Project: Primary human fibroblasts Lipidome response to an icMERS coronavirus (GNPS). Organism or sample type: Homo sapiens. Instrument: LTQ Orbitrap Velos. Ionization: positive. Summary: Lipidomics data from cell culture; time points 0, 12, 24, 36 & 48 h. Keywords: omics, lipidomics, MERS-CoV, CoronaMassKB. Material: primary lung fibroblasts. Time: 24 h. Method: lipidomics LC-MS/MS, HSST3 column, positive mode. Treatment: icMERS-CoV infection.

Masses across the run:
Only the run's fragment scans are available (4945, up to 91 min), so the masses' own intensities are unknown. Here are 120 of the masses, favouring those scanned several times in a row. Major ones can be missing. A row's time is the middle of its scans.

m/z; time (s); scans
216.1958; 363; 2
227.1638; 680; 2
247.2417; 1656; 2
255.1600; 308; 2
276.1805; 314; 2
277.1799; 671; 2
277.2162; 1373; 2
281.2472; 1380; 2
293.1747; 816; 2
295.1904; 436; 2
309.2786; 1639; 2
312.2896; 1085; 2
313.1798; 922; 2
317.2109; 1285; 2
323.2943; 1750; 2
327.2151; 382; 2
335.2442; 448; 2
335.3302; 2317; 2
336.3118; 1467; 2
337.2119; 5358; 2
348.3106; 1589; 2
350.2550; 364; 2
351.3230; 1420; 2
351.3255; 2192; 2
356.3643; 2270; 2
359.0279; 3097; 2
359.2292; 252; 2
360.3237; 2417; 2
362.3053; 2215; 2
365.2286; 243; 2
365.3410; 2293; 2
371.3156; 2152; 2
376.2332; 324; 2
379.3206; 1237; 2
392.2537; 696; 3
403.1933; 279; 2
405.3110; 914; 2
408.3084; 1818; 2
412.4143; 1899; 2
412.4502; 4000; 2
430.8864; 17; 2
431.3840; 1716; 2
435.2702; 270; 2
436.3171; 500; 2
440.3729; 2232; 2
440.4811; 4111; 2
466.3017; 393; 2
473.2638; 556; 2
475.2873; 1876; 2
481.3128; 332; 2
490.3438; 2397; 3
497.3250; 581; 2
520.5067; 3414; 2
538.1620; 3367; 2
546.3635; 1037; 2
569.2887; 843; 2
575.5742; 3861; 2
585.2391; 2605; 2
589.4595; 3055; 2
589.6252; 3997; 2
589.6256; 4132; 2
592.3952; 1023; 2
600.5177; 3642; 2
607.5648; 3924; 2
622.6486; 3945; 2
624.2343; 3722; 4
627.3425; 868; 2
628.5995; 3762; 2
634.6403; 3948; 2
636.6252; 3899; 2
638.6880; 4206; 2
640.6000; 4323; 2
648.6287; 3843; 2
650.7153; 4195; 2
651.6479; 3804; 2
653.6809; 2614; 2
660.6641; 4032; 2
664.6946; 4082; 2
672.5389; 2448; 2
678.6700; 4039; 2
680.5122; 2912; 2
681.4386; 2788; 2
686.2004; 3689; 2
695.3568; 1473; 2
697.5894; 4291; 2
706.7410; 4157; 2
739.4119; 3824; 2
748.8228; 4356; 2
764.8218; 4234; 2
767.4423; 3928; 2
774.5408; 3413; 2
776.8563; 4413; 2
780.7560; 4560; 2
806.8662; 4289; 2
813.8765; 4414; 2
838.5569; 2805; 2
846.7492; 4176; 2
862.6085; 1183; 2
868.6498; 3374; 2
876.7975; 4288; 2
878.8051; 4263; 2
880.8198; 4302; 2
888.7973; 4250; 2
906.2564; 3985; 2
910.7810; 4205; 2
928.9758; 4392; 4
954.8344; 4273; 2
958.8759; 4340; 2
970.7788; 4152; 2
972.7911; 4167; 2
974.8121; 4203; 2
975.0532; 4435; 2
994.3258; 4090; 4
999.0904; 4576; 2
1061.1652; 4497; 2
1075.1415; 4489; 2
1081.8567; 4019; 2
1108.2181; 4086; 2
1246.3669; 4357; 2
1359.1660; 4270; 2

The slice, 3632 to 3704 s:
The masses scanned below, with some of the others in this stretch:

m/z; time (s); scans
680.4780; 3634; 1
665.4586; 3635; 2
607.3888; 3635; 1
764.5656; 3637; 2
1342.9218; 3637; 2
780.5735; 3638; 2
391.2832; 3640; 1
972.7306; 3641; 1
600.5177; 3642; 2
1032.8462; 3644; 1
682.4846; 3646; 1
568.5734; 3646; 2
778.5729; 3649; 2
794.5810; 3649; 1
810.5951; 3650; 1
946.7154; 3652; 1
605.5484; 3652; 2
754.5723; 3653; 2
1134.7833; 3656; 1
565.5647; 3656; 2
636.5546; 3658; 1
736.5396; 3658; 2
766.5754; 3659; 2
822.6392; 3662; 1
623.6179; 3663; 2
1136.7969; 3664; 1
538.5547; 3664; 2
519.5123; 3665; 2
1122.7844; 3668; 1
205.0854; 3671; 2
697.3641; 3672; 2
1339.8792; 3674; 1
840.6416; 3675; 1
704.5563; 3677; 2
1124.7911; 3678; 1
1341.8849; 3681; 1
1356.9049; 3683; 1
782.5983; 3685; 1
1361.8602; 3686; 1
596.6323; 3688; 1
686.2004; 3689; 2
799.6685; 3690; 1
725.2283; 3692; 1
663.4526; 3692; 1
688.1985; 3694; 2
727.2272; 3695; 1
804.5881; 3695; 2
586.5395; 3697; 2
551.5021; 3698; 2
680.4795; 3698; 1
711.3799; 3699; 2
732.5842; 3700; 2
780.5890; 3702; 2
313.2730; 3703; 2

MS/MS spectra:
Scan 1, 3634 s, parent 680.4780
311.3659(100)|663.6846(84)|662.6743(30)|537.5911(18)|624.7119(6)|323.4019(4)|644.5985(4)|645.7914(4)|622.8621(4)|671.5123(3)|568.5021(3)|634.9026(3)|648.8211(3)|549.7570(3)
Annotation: Ion formula probably C42H67NO4P+. This ion alone may not settle the call. Some main peaks are unassigned, so the spectrum may be mixed.

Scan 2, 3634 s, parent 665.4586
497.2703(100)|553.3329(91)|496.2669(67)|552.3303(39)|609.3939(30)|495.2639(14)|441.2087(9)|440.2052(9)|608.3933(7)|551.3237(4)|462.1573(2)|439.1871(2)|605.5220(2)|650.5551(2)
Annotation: Ion formula probably C42H64O4P+. The selected precursor is its M+2 isotope peak.

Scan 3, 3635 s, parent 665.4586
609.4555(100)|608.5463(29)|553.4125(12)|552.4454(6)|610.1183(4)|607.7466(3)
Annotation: Composition C42H64O4P+; not identified further. The selected precursor is its M+2 isotope peak.

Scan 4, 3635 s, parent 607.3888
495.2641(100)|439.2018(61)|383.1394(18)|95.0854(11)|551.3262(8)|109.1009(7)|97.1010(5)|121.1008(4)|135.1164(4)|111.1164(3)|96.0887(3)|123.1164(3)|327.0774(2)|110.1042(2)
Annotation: Likely formula C38H55O4P ([M+H]+, ion C38H56O4P+).
Peak assignments:
551.3262 C34H48O4P+ loss of C4H8
495.2641 C30H40O4P+
439.2018 C26H32O4P+
383.1394 C22H24O4P+
121.1008 C9H13+
109.1009 C8H13+
97.1010 C7H13+
95.0854 C7H11+
Possible structures for C38H55O4P [M+H]+ (probability):
CC(C)(C)c1ccc(OP(=O)(Oc2ccc(C(C)(C)C)cc2C(C)(C)C)Oc2ccc(C(C)(C)C)cc2C(C)(C)C)cc1 (in silico), p=16%
(2-tert-butylphenyl) bis(2,4-ditert-butylphenyl) phosphate, CC(C)(C)c1ccc(OP(=O)(Oc2ccccc2C(C)(C)C)Oc2ccc(C(C)(C)C)cc2C(C)(C)C)c(C(C)(C)C)c1, p=4%
none of these, p=80%

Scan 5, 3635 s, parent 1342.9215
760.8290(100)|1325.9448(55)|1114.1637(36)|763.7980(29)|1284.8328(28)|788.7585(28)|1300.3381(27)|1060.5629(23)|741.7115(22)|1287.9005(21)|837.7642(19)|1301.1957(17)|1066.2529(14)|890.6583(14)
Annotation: Composition C84H130NO8P2+; not identified further. This ion alone may not settle the call. Some main peaks are unassigned, so the spectrum may be mixed.

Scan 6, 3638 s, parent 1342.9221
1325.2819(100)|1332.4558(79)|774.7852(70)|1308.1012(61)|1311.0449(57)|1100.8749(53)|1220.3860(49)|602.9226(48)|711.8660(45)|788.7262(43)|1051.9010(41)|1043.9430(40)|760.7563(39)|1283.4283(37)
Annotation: Ion formula probably C84H130NO8P2+. This ion alone may not settle the call. Some main peaks are unassigned, so the spectrum may be mixed.

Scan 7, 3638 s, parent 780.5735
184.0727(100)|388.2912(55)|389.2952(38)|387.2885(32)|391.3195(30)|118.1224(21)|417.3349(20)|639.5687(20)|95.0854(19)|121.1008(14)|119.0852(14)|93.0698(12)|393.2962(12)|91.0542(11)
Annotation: Small ions: 121.1008 C9H13+, 119.0852 C9H11+, 118.1224 C6H16NO+, 95.0854 C7H11+, 93.0698 C7H9+, 91.0542 C7H7+. Formula: undetermined. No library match.

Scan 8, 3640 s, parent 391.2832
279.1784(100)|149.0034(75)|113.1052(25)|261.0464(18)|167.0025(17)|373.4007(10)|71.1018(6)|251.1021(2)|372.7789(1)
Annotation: Ion formula probably C24H39O4+. A better scan would help confirm this. Some main peaks are unassigned, so the spectrum may be mixed.

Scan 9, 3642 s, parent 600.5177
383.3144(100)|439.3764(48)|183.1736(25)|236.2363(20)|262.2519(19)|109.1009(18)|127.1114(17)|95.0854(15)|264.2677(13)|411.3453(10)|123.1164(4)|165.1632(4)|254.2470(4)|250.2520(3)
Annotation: triacylglycerol; TG 32:0; C35H66O6; [M+NH4]+.
Peak assignments:
439.3764 C27H51O4+
411.3453 C25H47O4+
383.3144 C23H43O4+
264.2677 C18H34N+
262.2519 C18H32N+
236.2363 C16H30N+
183.1736 C12H23O+
127.1114 C8H15O+
123.1164 C9H15+
109.1009 C8H13+
95.0854 C7H11+

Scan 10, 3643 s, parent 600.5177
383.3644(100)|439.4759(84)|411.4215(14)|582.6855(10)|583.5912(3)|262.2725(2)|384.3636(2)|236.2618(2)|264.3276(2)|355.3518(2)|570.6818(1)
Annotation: Composition C35H70NO6+; not identified further. A better scan would help confirm this. Some main peaks are unassigned, so the spectrum may be mixed.

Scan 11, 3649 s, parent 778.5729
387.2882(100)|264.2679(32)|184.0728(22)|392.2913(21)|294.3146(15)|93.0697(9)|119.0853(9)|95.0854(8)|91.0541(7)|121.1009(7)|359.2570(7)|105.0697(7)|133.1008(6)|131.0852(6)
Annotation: Composition C45H81NO7P+; not identified further. Class: Glycerophospholipids.
Peak assignments:
387.2882 C25H39O3+
359.2570 C23H35O3+
294.3146 C20H40N+
264.2679 C18H34N+
184.0728 C5H15NO4P+
133.1008 C10H13+
131.0852 C10H11+
121.1009 C9H13+
119.0853 C9H11+
105.0697 C8H9+
95.0854 C7H11+
93.0697 C7H9+
91.0541 C7H7+

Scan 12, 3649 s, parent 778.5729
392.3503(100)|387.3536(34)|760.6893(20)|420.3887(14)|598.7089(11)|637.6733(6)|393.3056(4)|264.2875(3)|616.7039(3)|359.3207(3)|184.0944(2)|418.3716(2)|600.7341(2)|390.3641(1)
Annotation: Composition C45H81NO7P+; not identified further. Class: Glycerophospholipids. A better scan would help confirm this.
Peak assignments:
392.3503 C25H46NO2+

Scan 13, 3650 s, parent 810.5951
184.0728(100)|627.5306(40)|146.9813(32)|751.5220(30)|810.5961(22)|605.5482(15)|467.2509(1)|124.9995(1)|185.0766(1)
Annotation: Likely formula C46H84NO8P ([M+H]+, ion C46H85NO8P+). Class: Glycerophospholipids. A better scan would help confirm this.
Peak assignments:
810.5961 C46H85NO8P+ (precursor)
751.5220 C43H76O8P+ loss of C3H9N
627.5306 C41H71O4+
605.5482 C39H73O4+
184.0728 C5H15NO4P+

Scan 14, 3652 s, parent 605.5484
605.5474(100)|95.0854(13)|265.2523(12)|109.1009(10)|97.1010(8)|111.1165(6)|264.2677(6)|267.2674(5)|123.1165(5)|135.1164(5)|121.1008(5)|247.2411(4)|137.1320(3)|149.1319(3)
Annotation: Likely formula C39H74O5 ([M+H-H2O]+, ion C39H73O4+). Class: Glycerolipids.
Peak assignments:
605.5474 C39H73O4+ (precursor)
267.2674 C18H35O+
265.2523 C18H33O+
247.2411 C18H31+
149.1319 C11H17+
137.1320 C10H17+
135.1164 C10H15+
123.1165 C9H15+
121.1008 C9H13+
111.1165 C8H15+
109.1009 C8H13+
97.1010 C7H13+
95.0854 C7H11+

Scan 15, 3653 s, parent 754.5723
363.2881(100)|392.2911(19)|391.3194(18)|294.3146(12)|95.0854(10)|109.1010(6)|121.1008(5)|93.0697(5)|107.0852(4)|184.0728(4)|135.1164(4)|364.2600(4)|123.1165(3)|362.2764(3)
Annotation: Composition C43H81NO7P+; not identified further. Class: Glycerophospholipids.
Peak assignments:
391.3194 C25H43O3+
363.2881 C23H39O3+
294.3146 C20H40N+
121.1008 C9H13+
109.1010 C8H13+
107.0852 C8H11+
95.0854 C7H11+
93.0697 C7H9+

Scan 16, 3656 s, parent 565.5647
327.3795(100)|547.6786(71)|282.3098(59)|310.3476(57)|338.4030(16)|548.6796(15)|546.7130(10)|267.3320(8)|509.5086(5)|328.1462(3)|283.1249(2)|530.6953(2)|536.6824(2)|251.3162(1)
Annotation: Composition C36H73N2O2+; not identified further. A better scan would help confirm this. Some main peaks are unassigned, so the spectrum may be mixed.

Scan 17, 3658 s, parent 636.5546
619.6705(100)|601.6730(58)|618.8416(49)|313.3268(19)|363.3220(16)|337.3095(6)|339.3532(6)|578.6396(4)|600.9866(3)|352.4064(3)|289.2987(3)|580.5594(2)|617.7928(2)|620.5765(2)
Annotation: Likely inorganic or metal-containing ion. A better scan would help confirm this.

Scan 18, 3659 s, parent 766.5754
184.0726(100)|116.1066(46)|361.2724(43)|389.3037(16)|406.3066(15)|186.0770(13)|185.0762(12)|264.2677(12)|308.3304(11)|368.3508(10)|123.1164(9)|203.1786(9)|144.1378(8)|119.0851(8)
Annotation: Ion formula probably C44H81NO7P+. Class: Glycerophospholipids.
Peak assignments:
389.3037 C25H41O3+
368.3508 C23H46NO2+
361.2724 C23H37O3+
308.3304 C21H42N+
264.2677 C18H34N+
203.1786 C15H23+
184.0726 C5H15NO4P+
144.1378 C8H18NO+
123.1164 C9H15+
119.0851 C9H11+
116.1066 C6H14NO+

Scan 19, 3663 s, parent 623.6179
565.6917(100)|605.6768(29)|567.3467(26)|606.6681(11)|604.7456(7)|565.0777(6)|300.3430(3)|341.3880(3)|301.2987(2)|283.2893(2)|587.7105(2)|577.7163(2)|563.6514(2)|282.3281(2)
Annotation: Likely inorganic or metal-containing ion. A better scan would help confirm this.

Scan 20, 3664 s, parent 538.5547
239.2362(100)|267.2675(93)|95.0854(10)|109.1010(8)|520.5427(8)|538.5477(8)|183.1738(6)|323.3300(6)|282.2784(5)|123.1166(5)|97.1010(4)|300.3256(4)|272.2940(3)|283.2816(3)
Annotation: Composition C35H72NO2+; not identified further.
Peak assignments:
520.5427 C35H70NO+ loss of H2O
323.3300 C22H43O+
282.2784 C18H36NO+
267.2675 C18H35O+
239.2362 C16H31O+
183.1738 C12H23O+
123.1166 C9H15+
109.1010 C8H13+
95.0854 C7H11+

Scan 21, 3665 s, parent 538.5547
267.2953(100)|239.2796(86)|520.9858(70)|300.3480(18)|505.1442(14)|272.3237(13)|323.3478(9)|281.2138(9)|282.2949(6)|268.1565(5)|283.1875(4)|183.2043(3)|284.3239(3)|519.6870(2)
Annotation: Composition C35H72NO2+; not identified further. A better scan would help confirm this. Some main peaks are unassigned, so the spectrum may be mixed.

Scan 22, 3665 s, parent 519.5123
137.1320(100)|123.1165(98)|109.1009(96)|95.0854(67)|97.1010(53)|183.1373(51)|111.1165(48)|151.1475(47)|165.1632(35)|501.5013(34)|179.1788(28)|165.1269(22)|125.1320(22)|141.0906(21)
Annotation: Ion formula probably C35H67O2+.
Peak assignments:
501.5013 C35H65O+ loss of H2O
183.1373 C11H19O2+
179.1788 C13H23+
165.1632 C12H21+
165.1269 C11H17O+
151.1475 C11H19+
141.0906 C8H13O2+
137.1320 C10H17+
125.1320 C9H17+
123.1165 C9H15+
111.1165 C8H15+
109.1009 C8H13+
97.1010 C7H13+
95.0854 C7H11+

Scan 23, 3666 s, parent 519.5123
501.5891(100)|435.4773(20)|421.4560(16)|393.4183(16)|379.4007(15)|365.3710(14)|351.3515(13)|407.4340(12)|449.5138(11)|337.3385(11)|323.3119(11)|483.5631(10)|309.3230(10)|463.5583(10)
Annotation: Ion formula probably C35H67O2+. A better scan would help confirm this. Some main peaks are unassigned, so the spectrum may be mixed.

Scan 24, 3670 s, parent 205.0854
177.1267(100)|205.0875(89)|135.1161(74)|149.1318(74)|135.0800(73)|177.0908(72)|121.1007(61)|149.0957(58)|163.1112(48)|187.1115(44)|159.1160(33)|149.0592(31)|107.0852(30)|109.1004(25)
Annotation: Composition C12H13O3+; not identified further.

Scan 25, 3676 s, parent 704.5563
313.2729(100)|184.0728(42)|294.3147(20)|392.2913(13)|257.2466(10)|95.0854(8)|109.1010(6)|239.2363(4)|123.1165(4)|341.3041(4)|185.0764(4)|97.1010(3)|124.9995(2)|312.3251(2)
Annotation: [M+H]+ of PE O-34:1, C39H78NO7P.
Peak assignments:
392.2913 C20H43NO4P+
313.2729 C19H37O3+
294.3147 C20H40N+
257.2466 C16H33O2+
239.2363 C16H31O+
184.0728 C5H15NO4P+
109.1010 C8H13+
95.0854 C7H11+

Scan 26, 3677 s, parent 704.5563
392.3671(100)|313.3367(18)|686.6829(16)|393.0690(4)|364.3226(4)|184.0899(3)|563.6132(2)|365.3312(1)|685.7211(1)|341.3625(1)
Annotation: [M+H]+ of PE O-34:1, C39H78NO7P. A better scan would help confirm this.

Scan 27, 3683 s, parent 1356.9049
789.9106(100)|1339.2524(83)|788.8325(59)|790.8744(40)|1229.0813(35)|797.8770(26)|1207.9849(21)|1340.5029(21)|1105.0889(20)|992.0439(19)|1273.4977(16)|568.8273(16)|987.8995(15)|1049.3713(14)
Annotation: Ion formula probably C68H130N3O23+. This ion alone may not settle the call. Some main peaks are unassigned, so the spectrum may be mixed.

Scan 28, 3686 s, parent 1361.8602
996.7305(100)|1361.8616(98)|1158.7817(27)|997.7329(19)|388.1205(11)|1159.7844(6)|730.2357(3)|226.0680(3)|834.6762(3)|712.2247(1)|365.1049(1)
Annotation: Likely formula C68H126N2O23 ([M+Na]+, ion C68H126N2NaO23+).
Peak assignments:
1361.8616 C68H126N2NaO23+ (precursor)
1158.7817 C60H113NNaO18+
Possible structures for C68H126N2O23 [M+Na]+ (probability):
Gb4Cer d18:1/24:0, CCCCCCCCCCCCCC=CC(O)C(COC1OC(CO)C(OC2OC(CO)C(OC3OC(CO)C(O)C(OC4OC(CO)C(O)C(O)C4NC(C)=O)C3O)C(O)C2O)C(O)C1O)NC(=O)CCCCCCCCCCCCCCCCCCCCCCC, p=12%
none of these, p=88%

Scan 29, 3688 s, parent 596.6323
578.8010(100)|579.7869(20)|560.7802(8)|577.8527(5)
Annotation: Ion formula probably C39H82NO2+. A better scan would help confirm this.

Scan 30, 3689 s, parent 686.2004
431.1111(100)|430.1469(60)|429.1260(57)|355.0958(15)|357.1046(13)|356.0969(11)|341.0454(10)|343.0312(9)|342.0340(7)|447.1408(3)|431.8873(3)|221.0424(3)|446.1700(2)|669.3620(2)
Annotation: Likely siloxane background ion. A better scan would help confirm this.

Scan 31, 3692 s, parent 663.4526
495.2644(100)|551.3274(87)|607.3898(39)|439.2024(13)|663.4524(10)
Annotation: Likely Tris(2,4-di-tert-butylphenyl)phosphate, CC(C)(C)c1ccc(OP(=O)(Oc2ccc(C(C)(C)C)cc2C(C)(C)C)Oc2ccc(C(C)(C)C)cc2C(C)(C)C)c(C(C)(C)C)c1 or a close isomer (C42H63O4P, [M+H]+). Class: Organic phosphoric acids and derivatives.
Peak assignments:
663.4524 C42H64O4P+ (precursor)
607.3898 C38H56O4P+ loss of C4H8
551.3274 C34H48O4P+
495.2644 C30H40O4P+
439.2024 C26H32O4P+
Possible structures for C42H63O4P [M+H]+ (probability):
Tris(2,4-di-tert-butylphenyl)phosphate, CC(C)(C)c1ccc(OP(=O)(Oc2ccc(C(C)(C)C)cc2C(C)(C)C)Oc2ccc(C(C)(C)C)cc2C(C)(C)C)c(C(C)(C)C)c1, p=40%
tris(3,5-ditert-butylphenyl) phosphate, CC(C)(C)c1cc(OP(=O)(Oc2cc(C(C)(C)C)cc(C(C)(C)C)c2)Oc2cc(C(C)(C)C)cc(C(C)(C)C)c2)cc(C(C)(C)C)c1, p=4%
none of these, p=56%

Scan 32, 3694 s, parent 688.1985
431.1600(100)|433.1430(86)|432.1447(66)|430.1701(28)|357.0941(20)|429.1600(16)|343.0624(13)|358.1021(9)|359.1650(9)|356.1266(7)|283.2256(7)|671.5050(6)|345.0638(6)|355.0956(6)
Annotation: Candidate ion formulas, none certain: C36H34NO13+, score 0.08. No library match.

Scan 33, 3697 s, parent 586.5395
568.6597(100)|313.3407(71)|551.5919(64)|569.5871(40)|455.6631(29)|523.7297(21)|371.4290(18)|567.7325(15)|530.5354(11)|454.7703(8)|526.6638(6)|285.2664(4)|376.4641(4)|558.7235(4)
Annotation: Ion formula probably C35H72NO5+. A better scan would help confirm this. Some main peaks are unassigned, so the spectrum may be mixed.

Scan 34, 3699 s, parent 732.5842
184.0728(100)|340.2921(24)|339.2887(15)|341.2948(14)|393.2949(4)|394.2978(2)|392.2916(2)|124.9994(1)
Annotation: Lipid: PC O-33:1 (C41H82NO7P, [M+H]+).
Peak assignments:
339.2887 C21H39O3+
184.0728 C5H15NO4P+

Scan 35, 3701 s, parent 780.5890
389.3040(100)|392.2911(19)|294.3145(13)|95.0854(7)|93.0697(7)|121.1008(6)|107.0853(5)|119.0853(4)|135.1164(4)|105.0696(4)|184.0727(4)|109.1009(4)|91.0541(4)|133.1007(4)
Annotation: Composition C45H83NO7P+; not identified further. Class: Glycerophospholipids.
Peak assignments:
389.3040 C25H41O3+
294.3145 C20H40N+
135.1164 C10H15+
121.1008 C9H13+
119.0853 C9H11+
107.0853 C8H11+
95.0854 C7H11+
93.0697 C7H9+

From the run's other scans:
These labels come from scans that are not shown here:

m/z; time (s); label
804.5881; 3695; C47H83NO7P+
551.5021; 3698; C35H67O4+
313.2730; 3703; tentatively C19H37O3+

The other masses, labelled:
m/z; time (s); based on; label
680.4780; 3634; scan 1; tentatively C42H67NO4P+ (the spectrum may be mixed)
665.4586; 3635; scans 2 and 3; perhaps an isotope peak of C42H64O4P+
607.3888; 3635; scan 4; probably C38H55O4P [M+H]+
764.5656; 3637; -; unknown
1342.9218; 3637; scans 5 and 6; probably C84H130NO8P2+ (the spectrum may be mixed)
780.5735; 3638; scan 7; unknown
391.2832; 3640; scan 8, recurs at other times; tentatively C24H39O4+ (the spectrum may be mixed) (perhaps background, or a peak's tail)
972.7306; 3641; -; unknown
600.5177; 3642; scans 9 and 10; TG 32:0, C35H66O6 [M+NH4]+
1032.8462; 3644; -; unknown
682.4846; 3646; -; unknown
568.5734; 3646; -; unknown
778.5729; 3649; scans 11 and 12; C45H81NO7P+
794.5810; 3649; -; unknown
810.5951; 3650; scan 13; probably C46H84NO8P [M+H]+
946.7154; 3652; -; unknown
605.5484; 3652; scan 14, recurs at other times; probably C39H74O5 [M+H-H2O]+ (perhaps background, or a peak's tail)
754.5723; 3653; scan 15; C43H81NO7P+
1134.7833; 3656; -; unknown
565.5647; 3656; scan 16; probably C36H73N2O2+ (the spectrum may be mixed)
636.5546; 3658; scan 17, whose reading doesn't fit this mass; unknown
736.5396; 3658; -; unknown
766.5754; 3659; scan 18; tentatively C44H81NO7P+
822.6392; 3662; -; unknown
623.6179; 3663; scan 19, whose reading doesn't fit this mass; unknown
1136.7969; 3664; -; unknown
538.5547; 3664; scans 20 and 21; C35H72NO2+
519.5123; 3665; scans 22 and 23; tentatively C35H67O2+
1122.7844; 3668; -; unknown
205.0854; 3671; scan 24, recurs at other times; probably C12H13O3+ (perhaps background, or a peak's tail)
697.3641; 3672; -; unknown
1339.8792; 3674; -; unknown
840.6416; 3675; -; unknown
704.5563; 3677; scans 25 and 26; PE O-34:1, C39H78NO7P [M+H]+
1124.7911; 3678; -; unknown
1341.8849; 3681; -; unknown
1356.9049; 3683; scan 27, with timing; probably [M+NH4]+ of the molecule that gives 1361.8602 (C68H126N2O23)
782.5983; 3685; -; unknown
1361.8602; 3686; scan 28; probably C68H126N2O23 [M+Na]+
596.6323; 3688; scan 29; tentatively C39H82NO2+
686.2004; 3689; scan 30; probably a siloxane background ion
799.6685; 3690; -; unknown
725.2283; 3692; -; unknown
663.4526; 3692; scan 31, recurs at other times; likely Tris(2,4-di-tert-butylphenyl)phosphate or an isomer, C42H63O4P [M+H]+, usually a lab contaminant (perhaps background, or a peak's tail)
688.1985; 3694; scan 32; unknown
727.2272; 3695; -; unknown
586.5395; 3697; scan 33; tentatively C35H72NO5+ (the spectrum may be mixed)
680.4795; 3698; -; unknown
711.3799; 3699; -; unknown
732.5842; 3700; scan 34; PC O-33:1, C41H82NO7P [M+H]+
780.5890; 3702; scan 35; C45H83NO7P+

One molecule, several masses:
- At 3686 s, 2 masses probably come from one molecule, C68H126N2O23: 1361.8602 [M+Na]+ and 1356.9049 [M+NH4]+.